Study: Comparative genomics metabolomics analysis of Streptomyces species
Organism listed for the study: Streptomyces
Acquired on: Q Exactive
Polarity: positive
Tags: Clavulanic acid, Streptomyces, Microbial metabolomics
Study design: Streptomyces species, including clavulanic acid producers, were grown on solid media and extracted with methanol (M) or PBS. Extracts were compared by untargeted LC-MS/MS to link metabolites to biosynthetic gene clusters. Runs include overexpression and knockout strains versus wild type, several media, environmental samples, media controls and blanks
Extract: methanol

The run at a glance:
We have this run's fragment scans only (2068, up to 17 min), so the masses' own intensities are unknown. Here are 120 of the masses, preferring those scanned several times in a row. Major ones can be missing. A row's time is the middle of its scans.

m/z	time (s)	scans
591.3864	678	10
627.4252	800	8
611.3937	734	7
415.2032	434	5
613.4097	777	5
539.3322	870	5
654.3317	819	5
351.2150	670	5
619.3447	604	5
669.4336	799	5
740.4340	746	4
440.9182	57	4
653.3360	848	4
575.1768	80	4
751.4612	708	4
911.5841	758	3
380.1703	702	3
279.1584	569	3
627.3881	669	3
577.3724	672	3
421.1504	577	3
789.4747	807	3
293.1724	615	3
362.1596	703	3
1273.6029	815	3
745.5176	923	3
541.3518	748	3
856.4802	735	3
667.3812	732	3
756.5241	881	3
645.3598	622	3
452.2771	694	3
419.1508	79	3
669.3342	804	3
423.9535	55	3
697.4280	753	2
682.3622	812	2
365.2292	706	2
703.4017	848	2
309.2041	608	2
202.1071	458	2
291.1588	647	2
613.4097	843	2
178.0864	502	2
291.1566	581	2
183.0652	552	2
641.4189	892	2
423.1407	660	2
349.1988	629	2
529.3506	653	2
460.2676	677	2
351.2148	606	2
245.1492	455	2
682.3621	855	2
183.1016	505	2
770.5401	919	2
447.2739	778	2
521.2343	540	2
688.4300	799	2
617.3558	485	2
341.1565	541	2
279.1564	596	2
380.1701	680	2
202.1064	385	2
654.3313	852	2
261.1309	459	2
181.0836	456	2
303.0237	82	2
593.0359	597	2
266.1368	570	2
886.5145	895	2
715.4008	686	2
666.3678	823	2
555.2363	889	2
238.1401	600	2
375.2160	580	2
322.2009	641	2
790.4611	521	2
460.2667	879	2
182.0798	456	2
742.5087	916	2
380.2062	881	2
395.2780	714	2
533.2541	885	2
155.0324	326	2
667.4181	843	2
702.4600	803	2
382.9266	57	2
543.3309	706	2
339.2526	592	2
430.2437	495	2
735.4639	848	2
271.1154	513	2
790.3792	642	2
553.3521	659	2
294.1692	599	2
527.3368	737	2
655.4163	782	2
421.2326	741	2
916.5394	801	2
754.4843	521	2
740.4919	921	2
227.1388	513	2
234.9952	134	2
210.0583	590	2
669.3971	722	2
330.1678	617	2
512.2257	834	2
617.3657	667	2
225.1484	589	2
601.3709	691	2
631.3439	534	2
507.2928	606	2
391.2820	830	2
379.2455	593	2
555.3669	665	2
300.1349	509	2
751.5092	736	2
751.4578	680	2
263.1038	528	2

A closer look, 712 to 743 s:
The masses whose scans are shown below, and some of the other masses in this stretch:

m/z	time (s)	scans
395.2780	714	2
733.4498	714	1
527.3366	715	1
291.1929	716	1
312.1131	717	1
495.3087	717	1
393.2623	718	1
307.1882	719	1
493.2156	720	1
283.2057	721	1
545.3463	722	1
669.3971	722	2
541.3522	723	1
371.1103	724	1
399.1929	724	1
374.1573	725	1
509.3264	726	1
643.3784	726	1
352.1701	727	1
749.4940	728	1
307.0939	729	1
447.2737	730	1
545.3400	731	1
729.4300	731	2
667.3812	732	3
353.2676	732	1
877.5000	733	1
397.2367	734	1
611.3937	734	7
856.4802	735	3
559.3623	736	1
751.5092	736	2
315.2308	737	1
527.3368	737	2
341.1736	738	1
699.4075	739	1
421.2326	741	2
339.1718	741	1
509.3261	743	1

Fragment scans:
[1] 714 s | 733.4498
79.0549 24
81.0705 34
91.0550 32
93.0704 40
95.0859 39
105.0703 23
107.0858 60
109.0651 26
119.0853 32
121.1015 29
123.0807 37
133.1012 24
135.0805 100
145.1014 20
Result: Likely formula C39H66O11 ([M+Na]+, ion C39H66NaO11+). A better scan would help confirm this. Estimated probability 0.75.
Peaks:
  m/z 145.1014 C11H13+
  m/z 135.0805 C9H11O+
  m/z 133.1012 C10H13+
  m/z 123.0807 C8H11O+
  m/z 121.1015 C9H13+
  m/z 119.0853 C9H11+
  m/z 109.0651 C7H9O+
  m/z 107.0858 C8H11+
  m/z 105.0703 C8H9+
  m/z 95.0859 C7H11+
  m/z 93.0704 C7H9+
  m/z 91.0550 C7H7+
  m/z 81.0705 C6H9+
  m/z 79.0549 C6H7+

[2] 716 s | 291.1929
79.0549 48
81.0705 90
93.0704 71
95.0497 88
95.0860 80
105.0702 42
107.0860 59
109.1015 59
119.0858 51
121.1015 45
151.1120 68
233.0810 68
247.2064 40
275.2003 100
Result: Ion formula probably C16H28NaO3+. May be an in-source fragment. Estimated probability 0.73.
Peaks:
  m/z 151.1120 C10H15O+
  m/z 121.1015 C9H13+
  m/z 119.0858 C9H11+
  m/z 109.1015 C8H13+
  m/z 107.0860 C8H11+
  m/z 105.0702 C8H9+
  m/z 95.0860 C7H11+
  m/z 95.0497 C6H7O+
  m/z 93.0704 C7H9+
  m/z 81.0705 C6H9+
  m/z 79.0549 C6H7+

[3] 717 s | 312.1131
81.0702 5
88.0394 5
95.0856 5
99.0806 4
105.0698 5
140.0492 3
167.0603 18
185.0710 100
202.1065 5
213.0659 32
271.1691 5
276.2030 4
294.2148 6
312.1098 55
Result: By mass alone: 95.0856 C7H11+, 81.0702 C6H9+.

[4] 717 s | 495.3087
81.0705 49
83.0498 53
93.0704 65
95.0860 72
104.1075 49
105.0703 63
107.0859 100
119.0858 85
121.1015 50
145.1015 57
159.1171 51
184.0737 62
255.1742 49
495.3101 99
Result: By mass alone: 159.1171 C12H15+, 145.1015 C11H13+, 121.1015 C9H13+, 119.0858 C9H11+, 107.0859 C8H11+, 105.0703 C8H9+, 104.1075 C5H14NO+, 95.0860 C7H11+, 93.0704 C7H9+, 83.0498 C5H7O+, 81.0705 C6H9+. Often a marker: 104.1075 (choline); isomers are possible.

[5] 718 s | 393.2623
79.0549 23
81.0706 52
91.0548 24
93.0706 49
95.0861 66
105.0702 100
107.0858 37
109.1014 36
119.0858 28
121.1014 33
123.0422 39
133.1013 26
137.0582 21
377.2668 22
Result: Ion formula probably C21H38NaO5+. Estimated probability 0.77.
Peaks:
  m/z 137.0582 C6H10NaO2+
  m/z 133.1013 C10H13+
  m/z 123.0422 C5H8NaO2+
  m/z 121.1014 C9H13+
  m/z 119.0858 C9H11+
  m/z 109.1014 C8H13+
  m/z 107.0858 C8H11+
  m/z 105.0702 C8H9+
  m/z 95.0861 C7H11+
  m/z 93.0706 C7H9+
  m/z 91.0548 C7H7+
  m/z 81.0706 C6H9+
  m/z 79.0549 C6H7+

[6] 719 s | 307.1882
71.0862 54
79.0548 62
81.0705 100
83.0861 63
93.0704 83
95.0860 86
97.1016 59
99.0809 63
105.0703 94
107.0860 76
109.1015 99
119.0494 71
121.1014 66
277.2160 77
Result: Likely formula C16H28O4 ([M+Na]+, ion C16H28NaO4+). Estimated probability 0.79.
Peaks:
  m/z 121.1014 C9H13+
  m/z 119.0494 C8H7O+
  m/z 109.1015 C8H13+
  m/z 107.0860 C8H11+
  m/z 105.0703 C8H9+
  m/z 99.0809 C6H11O+
  m/z 97.1016 C7H13+
  m/z 95.0860 C7H11+
  m/z 93.0704 C7H9+
  m/z 83.0861 C6H11+
  m/z 81.0705 C6H9+
  m/z 79.0548 C6H7+
  m/z 71.0862 C5H11+

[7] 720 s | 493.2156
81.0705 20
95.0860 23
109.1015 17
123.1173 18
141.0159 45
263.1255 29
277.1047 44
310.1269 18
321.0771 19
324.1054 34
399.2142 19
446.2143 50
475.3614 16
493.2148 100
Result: Likely formula C22H34N2O9 ([M+Na]+, ion C22H34N2NaO9+). Estimated probability 0.75.
Peaks:
  m/z 493.2148 C22H34N2NaO9+ precursor
  m/z 399.2142 C19H31N2O7+ (C3H3NaO2 lost)
  m/z 324.1054 C13H19NNaO7+
  m/z 310.1269 C13H21NNaO6+
  m/z 263.1255 C13H20NaO4+
  m/z 141.0159 C4H6NaO4+
  m/z 123.1173 C9H15+
  m/z 109.1015 C8H13+
  m/z 95.0860 C7H11+
  m/z 81.0705 C6H9+

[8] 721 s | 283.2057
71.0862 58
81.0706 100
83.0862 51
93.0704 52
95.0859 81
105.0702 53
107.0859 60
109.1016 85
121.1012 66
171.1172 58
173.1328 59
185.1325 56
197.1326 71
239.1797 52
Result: By mass alone: 173.1328 C13H17+, 171.1172 C13H15+, 121.1012 C9H13+, 109.1016 C8H13+, 107.0859 C8H11+, 105.0702 C8H9+, 95.0859 C7H11+, 93.0704 C7H9+, 83.0862 C6H11+, 81.0706 C6H9+, 71.0862 C5H11+.

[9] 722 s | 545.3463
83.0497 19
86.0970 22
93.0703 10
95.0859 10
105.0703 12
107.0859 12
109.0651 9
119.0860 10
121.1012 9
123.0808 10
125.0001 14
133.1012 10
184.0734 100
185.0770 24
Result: By mass alone: 133.1012 C10H13+, 123.0808 C8H11O+, 121.1012 C9H13+, 119.0860 C9H11+, 109.0651 C7H9O+, 107.0859 C8H11+, 105.0703 C8H9+, 95.0859 C7H11+, 93.0703 C7H9+, 86.0970 C5H12N+, 83.0497 C5H7O+.

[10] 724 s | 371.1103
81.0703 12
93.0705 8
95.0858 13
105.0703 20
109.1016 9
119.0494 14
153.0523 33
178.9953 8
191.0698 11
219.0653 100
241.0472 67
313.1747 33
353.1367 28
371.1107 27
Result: By mass alone: 109.1016 C8H13+, 105.0703 C8H9+, 95.0858 C7H11+, 93.0705 C7H9+, 81.0703 C6H9+. Ranked ion formulas (unconfirmed): C18H20NaO7+, score 0.39.

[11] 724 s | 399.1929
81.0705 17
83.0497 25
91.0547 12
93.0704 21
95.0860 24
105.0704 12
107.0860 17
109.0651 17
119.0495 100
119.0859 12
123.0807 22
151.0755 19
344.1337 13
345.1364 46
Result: By mass alone: 123.0807 C8H11O+, 119.0859 C9H11+, 109.0651 C7H9O+, 107.0860 C8H11+, 105.0704 C8H9+, 95.0860 C7H11+, 93.0704 C7H9+, 91.0547 C7H7+, 83.0497 C5H7O+, 81.0705 C6H9+.

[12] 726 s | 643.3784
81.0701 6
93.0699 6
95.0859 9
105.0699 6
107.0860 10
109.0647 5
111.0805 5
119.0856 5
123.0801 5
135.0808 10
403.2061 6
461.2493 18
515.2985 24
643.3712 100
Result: By mass alone: 135.0808 C9H11O+, 119.0856 C9H11+, 111.0805 C7H11O+, 109.0647 C7H9O+, 107.0860 C8H11+, 105.0699 C8H9+, 95.0859 C7H11+, 93.0699 C7H9+, 81.0701 C6H9+.

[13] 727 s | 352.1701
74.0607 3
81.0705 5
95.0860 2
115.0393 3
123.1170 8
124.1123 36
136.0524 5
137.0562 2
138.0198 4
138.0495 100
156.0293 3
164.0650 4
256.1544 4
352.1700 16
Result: By mass alone: 124.1123 C8H14N+, 123.1170 C9H15+.

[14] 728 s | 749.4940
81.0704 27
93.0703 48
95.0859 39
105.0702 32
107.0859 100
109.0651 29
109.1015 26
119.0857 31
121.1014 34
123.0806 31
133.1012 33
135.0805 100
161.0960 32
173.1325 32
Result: By mass alone: 173.1325 C13H17+, 135.0805 C9H11O+, 133.1012 C10H13+, 123.0806 C8H11O+, 121.1014 C9H13+, 119.0857 C9H11+, 109.1015 C8H13+, 109.0651 C7H9O+, 107.0859 C8H11+, 105.0702 C8H9+, 95.0859 C7H11+, 93.0703 C7H9+, 81.0704 C6H9+. Ranked ion formulas (unconfirmed): C41H69N2O10+, score 0.36.

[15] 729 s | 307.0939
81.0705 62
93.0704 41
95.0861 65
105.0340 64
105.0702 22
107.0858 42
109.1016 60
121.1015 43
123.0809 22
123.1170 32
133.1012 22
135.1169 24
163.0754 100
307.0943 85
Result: Ion formula probably C17H16NaO4+. A better scan would help confirm this. Estimated probability 0.86.
Peaks:
  m/z 307.0943 C17H16NaO4+ precursor
  m/z 163.0754 C10H11O2+
  m/z 133.1012 C10H13+
  m/z 123.0809 C8H11O+
  m/z 121.1015 C9H13+
  m/z 107.0858 C8H11+
  m/z 105.0702 C8H9+
  m/z 105.0340 C7H5O+
  m/z 95.0861 C7H11+
  m/z 93.0704 C7H9+
  m/z 81.0705 C6H9+
Chance of each structure for C17H16O4 [M+Na]+:
  8% CC(COC(=O)c1ccccc1)OC(=O)c1ccccc1
  5% (7-methyl-3,4-dihydro-2H-1,5-benzodioxepin-3-yl) benzoate, Cc1ccc2c(c1)OCC(OC(=O)c1ccccc1)CO2
  87% something else

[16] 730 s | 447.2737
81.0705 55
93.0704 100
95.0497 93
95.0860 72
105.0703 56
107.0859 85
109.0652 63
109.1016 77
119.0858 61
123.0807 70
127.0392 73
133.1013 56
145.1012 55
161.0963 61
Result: Ion formula probably C26H39O6+. Estimated probability 0.86.
Peaks:
  m/z 161.0963 C11H13O+
  m/z 145.1012 C11H13+
  m/z 133.1013 C10H13+
  m/z 127.0392 C6H7O3+
  m/z 123.0807 C8H11O+
  m/z 119.0858 C9H11+
  m/z 109.1016 C8H13+
  m/z 109.0652 C7H9O+
  m/z 107.0859 C8H11+
  m/z 105.0703 C8H9+
  m/z 95.0860 C7H11+
  m/z 95.0497 C6H7O+
  m/z 93.0704 C7H9+
  m/z 81.0705 C6H9+

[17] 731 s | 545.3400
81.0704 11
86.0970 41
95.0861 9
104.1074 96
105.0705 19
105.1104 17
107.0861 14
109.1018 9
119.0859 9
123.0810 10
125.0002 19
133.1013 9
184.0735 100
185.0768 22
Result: By mass alone: 133.1013 C10H13+, 123.0810 C8H11O+, 119.0859 C9H11+, 109.1018 C8H13+, 107.0861 C8H11+, 105.0705 C8H9+, 104.1074 C5H14NO+, 95.0861 C7H11+, 86.0970 C5H12N+, 81.0704 C6H9+. Often a marker: 104.1074 (choline); isomers are possible.

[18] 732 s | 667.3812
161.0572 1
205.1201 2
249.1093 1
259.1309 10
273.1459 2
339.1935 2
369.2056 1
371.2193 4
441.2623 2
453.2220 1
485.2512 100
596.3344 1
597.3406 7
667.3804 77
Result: Likely formula C37H56O9 ([M+Na]+, ion C37H56NaO9+). Estimated probability 0.98.
Peaks:
  m/z 667.3804 C37H56NaO9+ precursor
  m/z 597.3406 C33H50NaO8+ (C4H6O lost)
  m/z 485.2512 C26H38NaO7+
  m/z 371.2193 C21H32NaO4+
  m/z 259.1309 C14H20NaO3+

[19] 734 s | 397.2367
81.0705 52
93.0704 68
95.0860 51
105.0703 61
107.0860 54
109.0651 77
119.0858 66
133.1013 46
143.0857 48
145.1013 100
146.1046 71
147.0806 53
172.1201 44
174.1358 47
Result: Ion formula probably C25H33O4+. Estimated probability 0.80.
Peaks:
  m/z 147.0806 C10H11O+
  m/z 145.1013 C11H13+
  m/z 143.0857 C11H11+
  m/z 133.1013 C10H13+
  m/z 119.0858 C9H11+
  m/z 109.0651 C7H9O+
  m/z 107.0860 C8H11+
  m/z 105.0703 C8H9+
  m/z 95.0860 C7H11+
  m/z 93.0704 C7H9+
  m/z 81.0705 C6H9+
Chance of each structure for C25H32O4 [M+H]+:
  13% CC(C=CC=C(C)CCCc1ccoc1)=CCCC(C)C=C1OC(=O)C(C)=C1O
  9% CC(=CC1C=C(C)C2CCC(C)C2C12OC(O)=C(C)C2=O)CCCc1ccoc1
  4% CC(=CC=CC1(C)CCCc2ccoc21)CCCC(C)C=C1OC(=O)C(C)=C1O
  74% something else

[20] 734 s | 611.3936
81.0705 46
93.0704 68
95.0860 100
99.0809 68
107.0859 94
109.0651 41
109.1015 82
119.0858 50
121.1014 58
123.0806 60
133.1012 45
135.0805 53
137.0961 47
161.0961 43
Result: Ranked ion formulas (unconfirmed): C37H55O7+, score 0.71. Top candidate: [M+H]+ of C37H54O7. If C37H55O7+: peaks explained: 161.0961 C11H13O+, 137.0961 C9H13O+, 135.0805 C9H11O+, 133.1012 C10H13+, 123.0806 C8H11O+, 121.1014 C9H13+, 119.0858 C9H11+, 109.1015 C8H13+, 109.0651 C7H9O+, 107.0859 C8H11+, 99.0809 C6H11O+, 95.0860 C7H11+, 93.0704 C7H9+, 81.0705 C6H9+.

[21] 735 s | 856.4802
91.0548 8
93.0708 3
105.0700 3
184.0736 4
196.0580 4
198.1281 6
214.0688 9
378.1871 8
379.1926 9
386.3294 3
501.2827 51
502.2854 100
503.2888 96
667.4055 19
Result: Ion formula probably C45H71NNaO13+. Estimated probability 0.64.
Peaks:
  m/z 503.2888 C28H41NO7+•
  m/z 501.2827 C27H42NaO7+
  m/z 379.1926 C24H27O4+
  m/z 214.0688 C7H13NNaO5+
  m/z 198.1281 C14H16N+
  m/z 91.0548 C7H7+
Chance of each structure for C45H71NO13 [M+Na]+:
  7% CC=CC1OC(O)(C(C)C(O)C(C)C2OC(=O)C(OC)=CC(C)=CC(C)C(O)C(CC)C=C(C)CC(C)=CC=CC2O)CC(OC2CC(O)C(OC(N)=O)C(C)O2)C1C (in silico)
  5% CC=CC1OC(O)(C(C)C(O)C(C)C2OC(=O)C(OC)=CC(C)=CC(C)C(O)C(C)C=C(C)CC(C)=CC=CC2OC)CC(OC2CC(O)C(OC(N)=O)C(C)O2)C1C (in silico)
  88% something else

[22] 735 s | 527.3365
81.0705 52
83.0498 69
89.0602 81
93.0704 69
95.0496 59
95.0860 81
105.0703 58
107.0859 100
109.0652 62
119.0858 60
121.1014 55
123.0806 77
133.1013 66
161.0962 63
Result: Ion formula probably C32H47O6+. A better scan would help confirm this. Estimated probability 0.81.
Peaks:
  m/z 161.0962 C11H13O+
  m/z 133.1013 C10H13+
  m/z 123.0806 C8H11O+
  m/z 121.1014 C9H13+
  m/z 119.0858 C9H11+
  m/z 109.0652 C7H9O+
  m/z 107.0859 C8H11+
  m/z 105.0703 C8H9+
  m/z 95.0860 C7H11+
  m/z 95.0496 C6H7O+
  m/z 93.0704 C7H9+
  m/z 83.0498 C5H7O+
  m/z 81.0705 C6H9+

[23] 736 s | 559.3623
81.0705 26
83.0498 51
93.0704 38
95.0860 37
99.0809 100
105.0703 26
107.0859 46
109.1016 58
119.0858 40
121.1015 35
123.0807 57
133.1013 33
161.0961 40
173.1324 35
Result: Ion formula probably C33H51O7+. Estimated probability 0.90.
Peaks:
  m/z 173.1324 C13H17+
  m/z 161.0961 C11H13O+
  m/z 133.1013 C10H13+
  m/z 123.0807 C8H11O+
  m/z 121.1015 C9H13+
  m/z 119.0858 C9H11+
  m/z 109.1016 C8H13+
  m/z 107.0859 C8H11+
  m/z 105.0703 C8H9+
  m/z 99.0809 C6H11O+
  m/z 95.0860 C7H11+
  m/z 93.0704 C7H9+
  m/z 83.0498 C5H7O+
  m/z 81.0705 C6H9+

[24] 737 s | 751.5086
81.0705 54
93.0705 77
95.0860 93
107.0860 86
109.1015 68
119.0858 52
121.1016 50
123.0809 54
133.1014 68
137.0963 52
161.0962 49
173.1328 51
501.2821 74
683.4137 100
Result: By mass alone: 173.1328 C13H17+, 161.0962 C11H13O+, 137.0963 C9H13O+, 133.1014 C10H13+, 123.0809 C8H11O+, 121.1016 C9H13+, 119.0858 C9H11+, 109.1015 C8H13+, 107.0860 C8H11+, 95.0860 C7H11+, 93.0705 C7H9+, 81.0705 C6H9+.

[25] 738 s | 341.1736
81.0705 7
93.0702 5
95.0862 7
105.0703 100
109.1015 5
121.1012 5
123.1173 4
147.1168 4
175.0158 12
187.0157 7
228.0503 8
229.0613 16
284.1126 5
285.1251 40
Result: Ion formula probably C19H26NaO4+. This ion alone may not settle the call. Estimated probability 0.62.
Peaks:
  m/z 147.1168 C11H15+
  m/z 123.1173 C9H15+
  m/z 121.1012 C9H13+
  m/z 109.1015 C8H13+
  m/z 105.0703 C8H9+
  m/z 95.0862 C7H11+
  m/z 93.0702 C7H9+
  m/z 81.0705 C6H9+

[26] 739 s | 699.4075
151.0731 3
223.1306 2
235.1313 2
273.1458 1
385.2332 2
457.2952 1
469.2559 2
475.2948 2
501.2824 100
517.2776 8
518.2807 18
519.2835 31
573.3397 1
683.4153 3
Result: Likely formula C38H60O10 ([M+Na]+, ion C38H60NaO10+). Estimated probability 0.87.
Peaks:
  m/z 517.2776 C27H42NaO8+
  m/z 501.2824 C27H42NaO7+

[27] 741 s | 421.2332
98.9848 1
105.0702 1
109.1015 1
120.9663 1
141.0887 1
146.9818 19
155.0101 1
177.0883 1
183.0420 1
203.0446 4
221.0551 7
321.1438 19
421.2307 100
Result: Neutral formula C18H39O7P ([M+Na]+); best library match Tri(butoxyethyl)phosphate, SMILES CCCCOCCOP(=O)(OCCOCCCC)OCCOCCCC. Class: Organic acids and derivatives / Organic phosphoric acids and derivatives.
Peaks:
  m/z 421.2307 C18H39NaO7P+ precursor
  m/z 321.1438 C12H27NaO6P+
  m/z 221.0551 C6H15NaO5P+
  m/z 203.0446 C6H13NaO4P+
  m/z 146.9818 C2H5NaO4P+
  m/z 141.0887 C6H14NaO2+

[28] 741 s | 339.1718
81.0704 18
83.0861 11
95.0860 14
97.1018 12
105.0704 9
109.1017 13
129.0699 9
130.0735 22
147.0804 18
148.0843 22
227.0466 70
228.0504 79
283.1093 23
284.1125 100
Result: Precursor loses C4H8 to 283.1093. By mass alone: 147.0804 C10H11O+, 129.0699 C10H9+, 109.1017 C8H13+, 105.0704 C8H9+, 97.1018 C7H13+, 95.0860 C7H11+, 83.0861 C6H11+, 81.0704 C6H9+.

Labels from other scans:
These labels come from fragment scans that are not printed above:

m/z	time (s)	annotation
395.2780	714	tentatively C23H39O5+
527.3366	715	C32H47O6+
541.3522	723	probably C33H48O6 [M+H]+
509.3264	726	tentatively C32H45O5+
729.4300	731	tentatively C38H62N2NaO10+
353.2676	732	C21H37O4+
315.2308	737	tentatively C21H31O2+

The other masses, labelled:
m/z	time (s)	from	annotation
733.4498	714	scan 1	probably C39H66O11 [M+Na]+
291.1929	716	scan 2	tentatively C16H28NaO3+
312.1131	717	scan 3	unassigned
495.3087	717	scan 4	unassigned
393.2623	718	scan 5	tentatively C21H38NaO5+
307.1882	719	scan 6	probably C16H28O4 [M+Na]+
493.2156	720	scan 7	probably C22H34N2O9 [M+Na]+
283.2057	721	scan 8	unassigned
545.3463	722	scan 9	unassigned
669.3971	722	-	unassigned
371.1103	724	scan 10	unassigned
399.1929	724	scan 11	unassigned
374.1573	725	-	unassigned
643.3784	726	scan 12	unassigned
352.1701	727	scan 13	unassigned
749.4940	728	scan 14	unassigned
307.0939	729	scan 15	tentatively C17H16NaO4+
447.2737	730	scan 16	tentatively C26H39O6+
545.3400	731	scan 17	unassigned
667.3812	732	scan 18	probably C37H56O9 [M+Na]+
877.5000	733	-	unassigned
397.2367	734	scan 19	tentatively C25H33O4+
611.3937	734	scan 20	unassigned
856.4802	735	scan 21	tentatively C45H71NNaO13+
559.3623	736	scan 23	tentatively C33H51O7+
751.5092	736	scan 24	unassigned
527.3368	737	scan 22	tentatively C32H47O6+
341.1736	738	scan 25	tentatively C19H26NaO4+
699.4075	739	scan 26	probably C38H60O10 [M+Na]+
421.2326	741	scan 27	putatively Tri(butoxyethyl)phosphate, C18H39O7P [M+Na]+, usually a lab contaminant
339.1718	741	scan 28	unassigned
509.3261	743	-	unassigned